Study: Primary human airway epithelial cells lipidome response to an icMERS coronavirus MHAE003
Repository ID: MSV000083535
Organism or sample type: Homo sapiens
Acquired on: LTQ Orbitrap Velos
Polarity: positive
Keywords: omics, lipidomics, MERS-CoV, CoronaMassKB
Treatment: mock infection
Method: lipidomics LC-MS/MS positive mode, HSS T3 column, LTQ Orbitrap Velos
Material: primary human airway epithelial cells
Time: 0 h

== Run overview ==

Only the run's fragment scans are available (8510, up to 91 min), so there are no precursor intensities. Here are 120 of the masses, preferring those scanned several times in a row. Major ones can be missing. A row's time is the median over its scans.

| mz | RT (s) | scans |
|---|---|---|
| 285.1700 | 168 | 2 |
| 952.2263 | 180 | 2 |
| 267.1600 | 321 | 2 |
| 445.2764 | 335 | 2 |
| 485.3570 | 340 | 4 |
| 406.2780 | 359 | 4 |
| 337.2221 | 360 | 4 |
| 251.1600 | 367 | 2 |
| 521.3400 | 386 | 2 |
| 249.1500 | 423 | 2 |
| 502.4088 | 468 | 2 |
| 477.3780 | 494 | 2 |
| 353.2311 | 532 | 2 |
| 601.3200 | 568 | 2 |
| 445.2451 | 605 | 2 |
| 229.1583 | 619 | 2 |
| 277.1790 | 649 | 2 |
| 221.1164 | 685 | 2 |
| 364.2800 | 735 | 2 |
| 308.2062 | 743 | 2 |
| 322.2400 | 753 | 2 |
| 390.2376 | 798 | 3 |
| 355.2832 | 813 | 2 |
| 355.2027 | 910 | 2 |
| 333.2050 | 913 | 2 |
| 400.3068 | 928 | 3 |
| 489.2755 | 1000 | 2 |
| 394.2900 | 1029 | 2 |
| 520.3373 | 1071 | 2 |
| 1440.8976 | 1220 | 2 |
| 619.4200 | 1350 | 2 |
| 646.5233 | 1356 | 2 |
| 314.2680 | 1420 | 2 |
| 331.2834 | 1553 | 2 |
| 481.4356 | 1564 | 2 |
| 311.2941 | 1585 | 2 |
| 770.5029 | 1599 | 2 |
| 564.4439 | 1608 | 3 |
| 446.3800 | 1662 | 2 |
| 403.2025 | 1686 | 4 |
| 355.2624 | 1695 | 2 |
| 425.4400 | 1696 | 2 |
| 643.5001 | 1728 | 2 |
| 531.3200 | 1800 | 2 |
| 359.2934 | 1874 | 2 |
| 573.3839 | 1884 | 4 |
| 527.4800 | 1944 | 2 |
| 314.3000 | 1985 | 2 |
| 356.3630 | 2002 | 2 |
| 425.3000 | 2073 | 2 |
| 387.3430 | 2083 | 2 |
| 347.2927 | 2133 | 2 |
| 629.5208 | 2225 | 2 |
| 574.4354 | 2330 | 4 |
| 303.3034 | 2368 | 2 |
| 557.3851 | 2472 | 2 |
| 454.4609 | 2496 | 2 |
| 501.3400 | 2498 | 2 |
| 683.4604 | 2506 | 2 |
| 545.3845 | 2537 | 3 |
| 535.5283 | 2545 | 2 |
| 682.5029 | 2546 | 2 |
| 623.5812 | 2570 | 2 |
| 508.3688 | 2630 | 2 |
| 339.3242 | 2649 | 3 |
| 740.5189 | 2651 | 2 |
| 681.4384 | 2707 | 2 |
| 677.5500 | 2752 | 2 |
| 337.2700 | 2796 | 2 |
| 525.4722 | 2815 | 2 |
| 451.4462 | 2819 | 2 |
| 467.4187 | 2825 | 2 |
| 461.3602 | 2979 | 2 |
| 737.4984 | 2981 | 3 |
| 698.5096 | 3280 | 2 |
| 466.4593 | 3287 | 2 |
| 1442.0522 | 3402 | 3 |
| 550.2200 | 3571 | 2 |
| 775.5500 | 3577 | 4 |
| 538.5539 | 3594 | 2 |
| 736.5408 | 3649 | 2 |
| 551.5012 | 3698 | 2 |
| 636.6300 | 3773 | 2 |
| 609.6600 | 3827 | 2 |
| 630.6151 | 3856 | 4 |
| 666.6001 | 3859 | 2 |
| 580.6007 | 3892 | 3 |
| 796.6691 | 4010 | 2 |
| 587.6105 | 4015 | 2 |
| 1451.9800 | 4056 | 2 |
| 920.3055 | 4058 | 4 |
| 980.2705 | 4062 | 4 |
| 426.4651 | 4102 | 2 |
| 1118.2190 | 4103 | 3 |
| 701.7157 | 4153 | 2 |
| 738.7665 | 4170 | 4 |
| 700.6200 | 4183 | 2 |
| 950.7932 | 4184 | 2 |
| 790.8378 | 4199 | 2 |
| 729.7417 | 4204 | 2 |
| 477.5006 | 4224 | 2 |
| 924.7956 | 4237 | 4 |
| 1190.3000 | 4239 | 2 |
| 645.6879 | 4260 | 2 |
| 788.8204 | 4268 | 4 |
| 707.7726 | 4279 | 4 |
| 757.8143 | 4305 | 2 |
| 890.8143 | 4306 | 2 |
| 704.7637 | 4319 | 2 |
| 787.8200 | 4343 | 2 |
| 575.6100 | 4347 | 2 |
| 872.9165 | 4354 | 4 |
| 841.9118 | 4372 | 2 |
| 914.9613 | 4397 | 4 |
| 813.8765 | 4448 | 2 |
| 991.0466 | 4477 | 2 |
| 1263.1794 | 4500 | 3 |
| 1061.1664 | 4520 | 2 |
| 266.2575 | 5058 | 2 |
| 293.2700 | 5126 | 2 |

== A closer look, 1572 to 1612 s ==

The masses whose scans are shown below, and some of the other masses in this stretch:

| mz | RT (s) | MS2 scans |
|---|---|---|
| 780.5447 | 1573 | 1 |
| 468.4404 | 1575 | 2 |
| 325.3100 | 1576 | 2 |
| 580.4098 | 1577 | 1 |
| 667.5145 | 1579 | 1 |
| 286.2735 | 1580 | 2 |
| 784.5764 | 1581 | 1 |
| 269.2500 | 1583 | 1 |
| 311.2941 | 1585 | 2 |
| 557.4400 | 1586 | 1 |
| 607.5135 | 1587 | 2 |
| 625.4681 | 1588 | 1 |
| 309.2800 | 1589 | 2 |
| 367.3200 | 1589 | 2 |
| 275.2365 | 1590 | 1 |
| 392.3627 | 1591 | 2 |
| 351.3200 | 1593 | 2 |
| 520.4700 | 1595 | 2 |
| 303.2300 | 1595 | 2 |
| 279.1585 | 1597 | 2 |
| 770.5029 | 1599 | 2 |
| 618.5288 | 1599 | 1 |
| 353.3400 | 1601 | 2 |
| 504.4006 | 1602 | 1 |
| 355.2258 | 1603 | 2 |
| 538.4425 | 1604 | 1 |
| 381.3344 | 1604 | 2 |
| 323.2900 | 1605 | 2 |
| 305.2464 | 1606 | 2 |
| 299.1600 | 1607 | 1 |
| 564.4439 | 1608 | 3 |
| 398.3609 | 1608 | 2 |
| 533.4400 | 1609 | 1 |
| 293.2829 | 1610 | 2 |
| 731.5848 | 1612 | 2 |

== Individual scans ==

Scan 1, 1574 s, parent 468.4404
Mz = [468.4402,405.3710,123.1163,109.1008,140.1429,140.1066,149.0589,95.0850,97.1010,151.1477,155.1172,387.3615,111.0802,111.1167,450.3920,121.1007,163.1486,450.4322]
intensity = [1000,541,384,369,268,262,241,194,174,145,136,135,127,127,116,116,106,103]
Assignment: Tentative composition C29H58NO3+.
Annotated peaks:
m/z 468.4402 C29H58NO3+ precursor
m/z 450.4322 C29H56NO2+ loss of H2O
m/z 405.3710 C27H49O2+
m/z 387.3615 C27H47O+
m/z 163.1486 C12H19+
m/z 151.1477 C11H19+
m/z 140.1429 C9H18N+
m/z 140.1066 C8H14NO+
m/z 123.1163 C9H15+
m/z 121.1007 C9H13+
m/z 111.1167 C8H15+
m/z 111.0802 C7H11O+
m/z 109.1008 C8H13+
m/z 97.1010 C7H13+
m/z 95.0850 C7H11+

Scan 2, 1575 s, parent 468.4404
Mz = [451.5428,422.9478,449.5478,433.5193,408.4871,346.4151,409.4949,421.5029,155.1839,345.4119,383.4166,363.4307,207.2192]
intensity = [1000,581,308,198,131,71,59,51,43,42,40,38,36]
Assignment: Tentative composition C29H58NO3+. This scan alone may not settle the call. Much of the strong signal is not assigned to this ion.

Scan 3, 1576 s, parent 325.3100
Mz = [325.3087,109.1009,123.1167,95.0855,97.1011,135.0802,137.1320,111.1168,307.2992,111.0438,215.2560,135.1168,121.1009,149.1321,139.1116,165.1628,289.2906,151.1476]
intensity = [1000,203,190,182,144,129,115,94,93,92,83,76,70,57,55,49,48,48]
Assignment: Likely formula C21H40O2 ([M+H]+, ion C21H41O2+).
Annotated peaks:
m/z 325.3087 C21H41O2+ precursor
m/z 307.2992 C21H39O+ loss of H2O
m/z 165.1628 C12H21+ loss of C9H20O2
m/z 151.1476 C11H19+ loss of C10H22O2
m/z 149.1321 C11H17+
m/z 139.1116 C9H15O+ loss of C12H26O
m/z 137.1320 C10H17+ loss of C11H24O2
m/z 135.1168 C10H15+
m/z 123.1167 C9H15+
m/z 121.1009 C9H13+
m/z 111.1168 C8H15+
m/z 109.1009 C8H13+
m/z 97.1011 C7H13+
m/z 95.0855 C7H11+

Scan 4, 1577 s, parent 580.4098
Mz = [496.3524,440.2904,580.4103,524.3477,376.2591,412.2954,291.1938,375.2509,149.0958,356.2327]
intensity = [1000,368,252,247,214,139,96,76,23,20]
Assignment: Tentative composition C35H54N3O4+.
Annotated peaks:
m/z 580.4103 C35H54N3O4+ precursor
m/z 524.3477 C31H46N3O4+ loss of C4H8
m/z 496.3524 C30H46N3O3+ loss of C5H8O
m/z 440.2904 C26H38N3O3+ loss of C9H16O
m/z 412.2954 C25H38N3O2+ loss of C10H16O2
m/z 376.2591 C21H34N3O3+
m/z 375.2509 C23H35O4+
m/z 291.1938 C18H27O3+

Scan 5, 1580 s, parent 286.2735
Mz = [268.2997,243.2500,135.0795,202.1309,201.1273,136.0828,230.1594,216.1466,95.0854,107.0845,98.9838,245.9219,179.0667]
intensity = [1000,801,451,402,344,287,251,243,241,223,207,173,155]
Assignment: Tentative composition C17H36NO2+.

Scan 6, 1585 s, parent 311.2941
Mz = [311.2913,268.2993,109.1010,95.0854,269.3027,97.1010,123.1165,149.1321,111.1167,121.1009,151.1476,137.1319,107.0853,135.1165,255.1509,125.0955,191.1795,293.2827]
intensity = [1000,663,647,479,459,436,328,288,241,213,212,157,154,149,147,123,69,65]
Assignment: Likely formula C20H38O2 ([M+H]+, ion C20H39O2+).
Annotated peaks:
m/z 311.2913 C20H39O2+ precursor
m/z 293.2827 C20H37O+ loss of H2O
m/z 151.1476 C11H19+ loss of C9H20O2
m/z 149.1321 C11H17+
m/z 137.1319 C10H17+ loss of C10H22O2
m/z 135.1165 C10H15+
m/z 125.0955 C8H13O+ loss of C12H26O
m/z 123.1165 C9H15+ loss of C11H24O2
m/z 121.1009 C9H13+
m/z 111.1167 C8H15+
m/z 109.1010 C8H13+
m/z 107.0853 C8H11+
m/z 97.1010 C7H13+
m/z 95.0854 C7H11+

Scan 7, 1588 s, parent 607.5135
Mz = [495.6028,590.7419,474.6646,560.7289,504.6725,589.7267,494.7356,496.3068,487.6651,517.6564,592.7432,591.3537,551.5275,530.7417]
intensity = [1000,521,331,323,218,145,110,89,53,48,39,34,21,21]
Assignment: Reads as inorganic or metal-containing ion. This scan alone may not settle the call.

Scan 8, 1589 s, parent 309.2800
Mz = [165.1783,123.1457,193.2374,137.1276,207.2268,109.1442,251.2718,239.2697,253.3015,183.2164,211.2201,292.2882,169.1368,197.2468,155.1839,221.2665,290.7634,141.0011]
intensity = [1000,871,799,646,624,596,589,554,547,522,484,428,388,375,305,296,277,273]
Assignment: Composition C20H37O2+; not identified further. This scan alone may not settle the call. Much of the strong signal is not assigned to this ion.

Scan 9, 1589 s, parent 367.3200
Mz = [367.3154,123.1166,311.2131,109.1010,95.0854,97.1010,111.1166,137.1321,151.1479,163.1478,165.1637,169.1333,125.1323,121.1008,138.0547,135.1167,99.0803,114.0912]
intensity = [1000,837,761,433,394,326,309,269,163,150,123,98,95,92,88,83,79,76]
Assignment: Small ions: 165.1637 C12H21+, 163.1478 C12H19+, 151.1479 C11H19+, 137.1321 C10H17+, 135.1167 C10H15+, 125.1323 C9H17+, 123.1166 C9H15+, 121.1008 C9H13+, 111.1166 C8H15+, 109.1010 C8H13+, 97.1010 C7H13+, 95.0854 C7H11+.

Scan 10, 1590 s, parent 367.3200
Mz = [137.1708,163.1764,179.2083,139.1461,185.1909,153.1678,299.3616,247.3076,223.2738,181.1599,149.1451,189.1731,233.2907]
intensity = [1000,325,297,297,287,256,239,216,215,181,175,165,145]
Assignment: Composition C23H43O3+; not identified further. This scan alone may not settle the call. Much of the strong signal is not assigned to this ion.

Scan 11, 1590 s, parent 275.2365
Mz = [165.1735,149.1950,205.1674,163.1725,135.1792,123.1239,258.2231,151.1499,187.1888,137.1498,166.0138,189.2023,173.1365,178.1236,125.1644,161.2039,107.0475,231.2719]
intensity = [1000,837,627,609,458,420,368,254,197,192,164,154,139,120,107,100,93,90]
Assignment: Tentative composition C19H31O+. This scan alone may not settle the call. Much of the strong signal is not assigned to this ion.

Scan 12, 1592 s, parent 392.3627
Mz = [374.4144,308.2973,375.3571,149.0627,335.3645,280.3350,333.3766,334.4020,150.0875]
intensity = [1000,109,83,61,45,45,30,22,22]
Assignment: Tentative composition C24H46N3O+. This scan alone may not settle the call. Much of the strong signal is not assigned to this ion.

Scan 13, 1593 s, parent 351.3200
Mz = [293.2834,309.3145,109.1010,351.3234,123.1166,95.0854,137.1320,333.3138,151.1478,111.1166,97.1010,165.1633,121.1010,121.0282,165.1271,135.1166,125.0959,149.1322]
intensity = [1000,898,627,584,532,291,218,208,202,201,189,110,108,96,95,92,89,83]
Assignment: Small ions: 151.1478 C11H19+, 149.1322 C11H17+, 137.1320 C10H17+, 135.1166 C10H15+, 123.1166 C9H15+, 121.1010 C9H13+, 111.1166 C8H15+, 109.1010 C8H13+, 97.1010 C7H13+, 95.0854 C7H11+.

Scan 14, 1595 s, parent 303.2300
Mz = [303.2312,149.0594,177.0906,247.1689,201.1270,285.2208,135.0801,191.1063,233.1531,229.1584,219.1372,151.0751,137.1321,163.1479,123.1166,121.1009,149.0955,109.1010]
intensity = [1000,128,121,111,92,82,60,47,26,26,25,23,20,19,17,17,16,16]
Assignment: Composition C20H31O2+; not identified further.
Annotated peaks:
m/z 303.2312 C20H31O2+ precursor
m/z 285.2208 C20H29O+ loss of H2O
m/z 247.1689 C16H23O2+ loss of C4H8
m/z 233.1531 C15H21O2+ loss of C5H10
m/z 229.1584 C16H21O+ loss of C4H10O
m/z 219.1372 C14H19O2+ loss of C6H12
m/z 201.1270 C14H17O+ loss of C6H14O
m/z 191.1063 C12H15O2+ loss of C8H16
m/z 177.0906 C11H13O2+ loss of C9H18
m/z 163.1479 C12H19+ loss of C8H12O2
m/z 151.0751 C9H11O2+ loss of C11H20
m/z 149.0955 C10H13O+ loss of C10H18O
m/z 149.0594 C9H9O2+ loss of C11H22
m/z 137.1321 C10H17+ loss of C10H14O2
m/z 135.0801 C9H11O+ loss of C11H20O
m/z 123.1166 C9H15+ loss of C11H16O2
m/z 121.1009 C9H13+ loss of C11H18O2
m/z 109.1010 C8H13+ loss of C12H18O2

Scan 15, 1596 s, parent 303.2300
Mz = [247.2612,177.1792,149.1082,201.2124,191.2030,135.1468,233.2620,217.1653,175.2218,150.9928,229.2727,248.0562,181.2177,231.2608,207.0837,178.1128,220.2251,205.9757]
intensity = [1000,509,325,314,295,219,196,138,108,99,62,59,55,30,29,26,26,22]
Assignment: Composition C20H31O2+; not identified further. This scan alone may not settle the call. Much of the strong signal is not assigned to this ion.

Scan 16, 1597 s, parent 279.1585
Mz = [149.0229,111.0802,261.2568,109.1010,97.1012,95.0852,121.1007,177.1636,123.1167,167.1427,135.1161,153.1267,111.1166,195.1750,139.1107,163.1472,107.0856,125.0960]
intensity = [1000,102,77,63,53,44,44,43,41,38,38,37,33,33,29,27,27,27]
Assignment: Likely formula C16H22O4 ([M+H]+, ion C16H23O4+). Likely class: Benzene and substituted derivatives.
Annotated peaks:
m/z 177.1636 C13H21+ loss of C3H2O4
m/z 149.0229 C8H5O3+ loss of C8H18O
m/z 123.1167 C9H15+ loss of C7H8O4
m/z 121.1007 C9H13+ loss of C7H10O4
m/z 111.0802 C7H11O+ loss of C9H12O3
m/z 109.1010 C8H13+ loss of C8H10O4
m/z 97.1012 C7H13+ loss of C9H10O4
m/z 95.0852 C7H11+ loss of C9H12O4
Chance of each structure for C16H22O4 [M+H]+:
15% Dibutyl phthalate, CCCCOC(=O)c1ccccc1C(=O)OCCCC
9% Diisobutyl phthalate, CC(C)COC(=O)c1ccccc1C(=O)OCC(C)C
5% MEHP, CCCCC(CC)COC(=O)c1ccccc1C(=O)O
71% none of these

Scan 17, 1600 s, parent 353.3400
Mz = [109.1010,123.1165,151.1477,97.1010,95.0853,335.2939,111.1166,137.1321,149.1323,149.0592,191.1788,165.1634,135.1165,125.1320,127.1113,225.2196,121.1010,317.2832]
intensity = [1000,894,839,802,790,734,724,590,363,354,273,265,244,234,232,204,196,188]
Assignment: Likely formula C23H44O2 ([M+H]+, ion C23H45O2+).
Annotated peaks:
m/z 225.2196 C15H29O+ loss of C8H16O
m/z 191.1788 C14H23+
m/z 165.1634 C12H21+ loss of C11H24O2
m/z 151.1477 C11H19+
m/z 149.1323 C11H17+
m/z 137.1321 C10H17+
m/z 135.1165 C10H15+
m/z 127.1113 C8H15O+
m/z 125.1320 C9H17+
m/z 123.1165 C9H15+
m/z 121.1010 C9H13+
m/z 111.1166 C8H15+
m/z 109.1010 C8H13+
m/z 97.1010 C7H13+
m/z 95.0853 C7H11+

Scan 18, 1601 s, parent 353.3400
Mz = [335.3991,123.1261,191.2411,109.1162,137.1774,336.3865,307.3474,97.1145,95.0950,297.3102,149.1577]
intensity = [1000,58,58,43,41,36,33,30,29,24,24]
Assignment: Composition C23H45O2+; not identified further. This scan alone may not settle the call. Much of the strong signal is not assigned to this ion.

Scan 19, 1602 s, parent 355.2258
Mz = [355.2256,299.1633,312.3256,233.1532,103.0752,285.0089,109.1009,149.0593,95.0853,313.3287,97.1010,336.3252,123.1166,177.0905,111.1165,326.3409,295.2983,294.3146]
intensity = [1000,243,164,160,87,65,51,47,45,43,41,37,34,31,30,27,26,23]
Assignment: Likely formula C23H30O3 ([M+H]+, ion C23H31O3+).
Annotated peaks:
m/z 355.2256 C23H31O3+ precursor
m/z 299.1633 C19H23O3+ loss of C4H8
m/z 233.1532 C15H21O2+ loss of C8H10O
m/z 177.0905 C11H13O2+ loss of C12H18O
m/z 149.0593 C9H9O2+
m/z 123.1166 C9H15+
m/z 111.1165 C8H15+
m/z 109.1009 C8H13+
m/z 103.0752 C5H11O2+
m/z 97.1010 C7H13+
m/z 95.0853 C7H11+

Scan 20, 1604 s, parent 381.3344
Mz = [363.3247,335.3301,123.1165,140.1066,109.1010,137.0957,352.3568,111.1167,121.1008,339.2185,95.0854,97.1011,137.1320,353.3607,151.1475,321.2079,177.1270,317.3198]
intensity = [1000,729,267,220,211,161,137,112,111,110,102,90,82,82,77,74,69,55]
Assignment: Composition C24H45O3+; not identified further.
Annotated peaks:
m/z 363.3247 C24H43O2+ loss of H2O
m/z 335.3301 C23H43O+ loss of CH2O2
m/z 317.3198 C23H41+ loss of CH2O2 + H2O
m/z 177.1270 C12H17O+
m/z 151.1475 C11H19+
m/z 137.1320 C10H17+
m/z 137.0957 C9H13O+
m/z 123.1165 C9H15+
m/z 121.1008 C9H13+
m/z 111.1167 C8H15+
m/z 109.1010 C8H13+
m/z 97.1011 C7H13+
m/z 95.0854 C7H11+

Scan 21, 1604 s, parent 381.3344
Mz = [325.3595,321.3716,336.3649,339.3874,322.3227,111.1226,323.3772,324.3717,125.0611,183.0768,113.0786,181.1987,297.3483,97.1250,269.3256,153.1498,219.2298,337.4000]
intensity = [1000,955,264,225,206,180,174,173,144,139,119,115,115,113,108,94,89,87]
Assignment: Composition C24H45O3+; not identified further. This scan alone may not settle the call. Much of the strong signal is not assigned to this ion.

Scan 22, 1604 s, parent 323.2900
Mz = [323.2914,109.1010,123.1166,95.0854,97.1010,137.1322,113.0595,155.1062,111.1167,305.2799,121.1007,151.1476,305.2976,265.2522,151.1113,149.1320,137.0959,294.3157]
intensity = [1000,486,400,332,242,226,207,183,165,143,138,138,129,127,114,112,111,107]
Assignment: Tentative composition C21H39O2+.
Annotated peaks:
m/z 323.2914 C21H39O2+ precursor
m/z 265.2522 C18H33O+ loss of C3H6O
m/z 155.1062 C9H15O2+ loss of C12H24
m/z 151.1476 C11H19+ loss of C10H20O2
m/z 151.1113 C10H15O+ loss of C11H24O
m/z 149.1320 C11H17+ loss of C10H22O2
m/z 137.1322 C10H17+ loss of C11H22O2
m/z 137.0959 C9H13O+ loss of C12H26O
m/z 123.1166 C9H15+
m/z 121.1007 C9H13+
m/z 113.0595 C6H9O2+
m/z 111.1167 C8H15+
m/z 109.1010 C8H13+
m/z 97.1010 C7H13+
m/z 95.0854 C7H11+

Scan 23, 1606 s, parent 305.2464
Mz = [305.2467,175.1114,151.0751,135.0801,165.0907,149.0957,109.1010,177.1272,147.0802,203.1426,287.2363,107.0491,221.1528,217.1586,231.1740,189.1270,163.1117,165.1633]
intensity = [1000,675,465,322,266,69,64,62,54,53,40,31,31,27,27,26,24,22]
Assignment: Composition C20H33O2+; not identified further.
Annotated peaks:
m/z 305.2467 C20H33O2+ precursor
m/z 287.2363 C20H31O+ loss of H2O
m/z 231.1740 C16H23O+ loss of C4H10O
m/z 221.1528 C14H21O2+ loss of C6H12
m/z 217.1586 C15H21O+ loss of C5H12O
m/z 203.1426 C14H19O+ loss of C6H14O
m/z 177.1272 C12H17O+ loss of C8H16O
m/z 175.1114 C12H15O+ loss of C8H18O
m/z 165.0907 C10H13O2+ loss of C10H20
m/z 151.0751 C9H11O2+ loss of C11H22
m/z 149.0957 C10H13O+ loss of C10H20O
m/z 147.0802 C10H11O+ loss of C10H22O
m/z 135.0801 C9H11O+ loss of C11H22O
m/z 109.1010 C8H13+ loss of C12H20O2
m/z 107.0491 C7H7O+ loss of C13H26O

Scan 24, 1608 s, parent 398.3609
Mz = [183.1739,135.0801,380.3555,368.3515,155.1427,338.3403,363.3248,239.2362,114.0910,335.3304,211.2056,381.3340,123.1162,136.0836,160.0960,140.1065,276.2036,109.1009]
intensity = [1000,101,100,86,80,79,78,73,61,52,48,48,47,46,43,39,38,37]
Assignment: Composition C24H48NO3+; not identified further.
Annotated peaks:
m/z 381.3340 C24H45O3+ loss of NH3
m/z 368.3515 C23H46NO2+ loss of CH2O
m/z 363.3248 C24H43O2+ loss of H2O + NH3
m/z 338.3403 C22H44NO+ loss of C2H4O2
m/z 335.3304 C23H43O+ loss of CH5NO2
m/z 239.2362 C16H31O+ loss of C8H17NO2
m/z 211.2056 C14H27O+ loss of C10H21NO2
m/z 183.1739 C12H23O+
m/z 160.0960 C7H14NO3+
m/z 155.1427 C10H19O+
m/z 135.0801 C9H11O+
m/z 123.1162 C9H15+
m/z 114.0910 C6H12NO+

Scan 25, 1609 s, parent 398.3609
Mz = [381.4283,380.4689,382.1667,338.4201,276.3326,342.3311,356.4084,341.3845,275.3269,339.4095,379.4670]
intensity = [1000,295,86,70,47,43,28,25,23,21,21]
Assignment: Composition C24H48NO3+; not identified further. This scan alone may not settle the call. Much of the strong signal is not assigned to this ion.

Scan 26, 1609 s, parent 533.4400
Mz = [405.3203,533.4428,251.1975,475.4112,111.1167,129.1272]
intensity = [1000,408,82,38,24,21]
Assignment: Formula candidates: C31H57N4O3+ 0.30.

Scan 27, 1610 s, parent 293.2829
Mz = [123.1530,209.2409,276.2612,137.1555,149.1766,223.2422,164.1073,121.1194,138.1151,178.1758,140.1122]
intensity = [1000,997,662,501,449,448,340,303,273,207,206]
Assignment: Composition C20H37O+; not identified further. This scan alone may not settle the call. Much of the strong signal is not assigned to this ion.

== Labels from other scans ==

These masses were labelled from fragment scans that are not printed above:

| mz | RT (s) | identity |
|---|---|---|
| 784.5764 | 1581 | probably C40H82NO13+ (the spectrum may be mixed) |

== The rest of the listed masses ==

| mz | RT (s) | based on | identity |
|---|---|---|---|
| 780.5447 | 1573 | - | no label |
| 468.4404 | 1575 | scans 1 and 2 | tentatively C29H58NO3+ |
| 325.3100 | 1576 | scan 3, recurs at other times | probably C21H40O2 [M+H]+ (perhaps background, or a peak's tail) |
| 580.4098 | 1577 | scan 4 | tentatively C35H54N3O4+ |
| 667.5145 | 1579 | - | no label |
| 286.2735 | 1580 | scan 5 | tentatively C17H36NO2+ |
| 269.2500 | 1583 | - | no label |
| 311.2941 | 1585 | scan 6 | probably C20H38O2 [M+H]+ |
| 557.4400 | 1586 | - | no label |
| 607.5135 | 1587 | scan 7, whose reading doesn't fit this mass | no label |
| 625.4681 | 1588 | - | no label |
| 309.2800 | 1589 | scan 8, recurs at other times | probably C20H37O2+ (the spectrum may be mixed) (perhaps background, or a peak's tail) |
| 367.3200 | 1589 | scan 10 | probably C23H43O3+ (the spectrum may be mixed) |
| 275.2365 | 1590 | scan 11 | tentatively C19H31O+ (the spectrum may be mixed) |
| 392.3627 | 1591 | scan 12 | tentatively C24H46N3O+ (the spectrum may be mixed) |
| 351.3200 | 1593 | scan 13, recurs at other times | no label (perhaps background, or a peak's tail) |
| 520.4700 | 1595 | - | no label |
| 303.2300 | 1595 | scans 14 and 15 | C20H31O2+ |
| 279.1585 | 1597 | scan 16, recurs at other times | probably C16H22O4 [M+H]+ (perhaps background, or a peak's tail) |
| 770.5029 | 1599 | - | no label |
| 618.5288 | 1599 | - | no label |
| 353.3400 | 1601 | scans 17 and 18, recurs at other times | probably C23H44O2 [M+H]+ (perhaps background, or a peak's tail) |
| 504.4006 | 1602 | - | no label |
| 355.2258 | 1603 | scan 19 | probably C23H30O3 [M+H]+ |
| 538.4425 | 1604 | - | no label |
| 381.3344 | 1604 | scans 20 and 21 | C24H45O3+ |
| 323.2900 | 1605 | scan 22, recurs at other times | tentatively C21H39O2+ (perhaps background, or a peak's tail) |
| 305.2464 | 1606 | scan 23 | C20H33O2+ |
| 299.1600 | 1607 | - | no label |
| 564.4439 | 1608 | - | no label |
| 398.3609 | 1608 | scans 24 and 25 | C24H48NO3+ |
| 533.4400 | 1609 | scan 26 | no label |
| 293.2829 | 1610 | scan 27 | probably C20H37O+ (the spectrum may be mixed) |
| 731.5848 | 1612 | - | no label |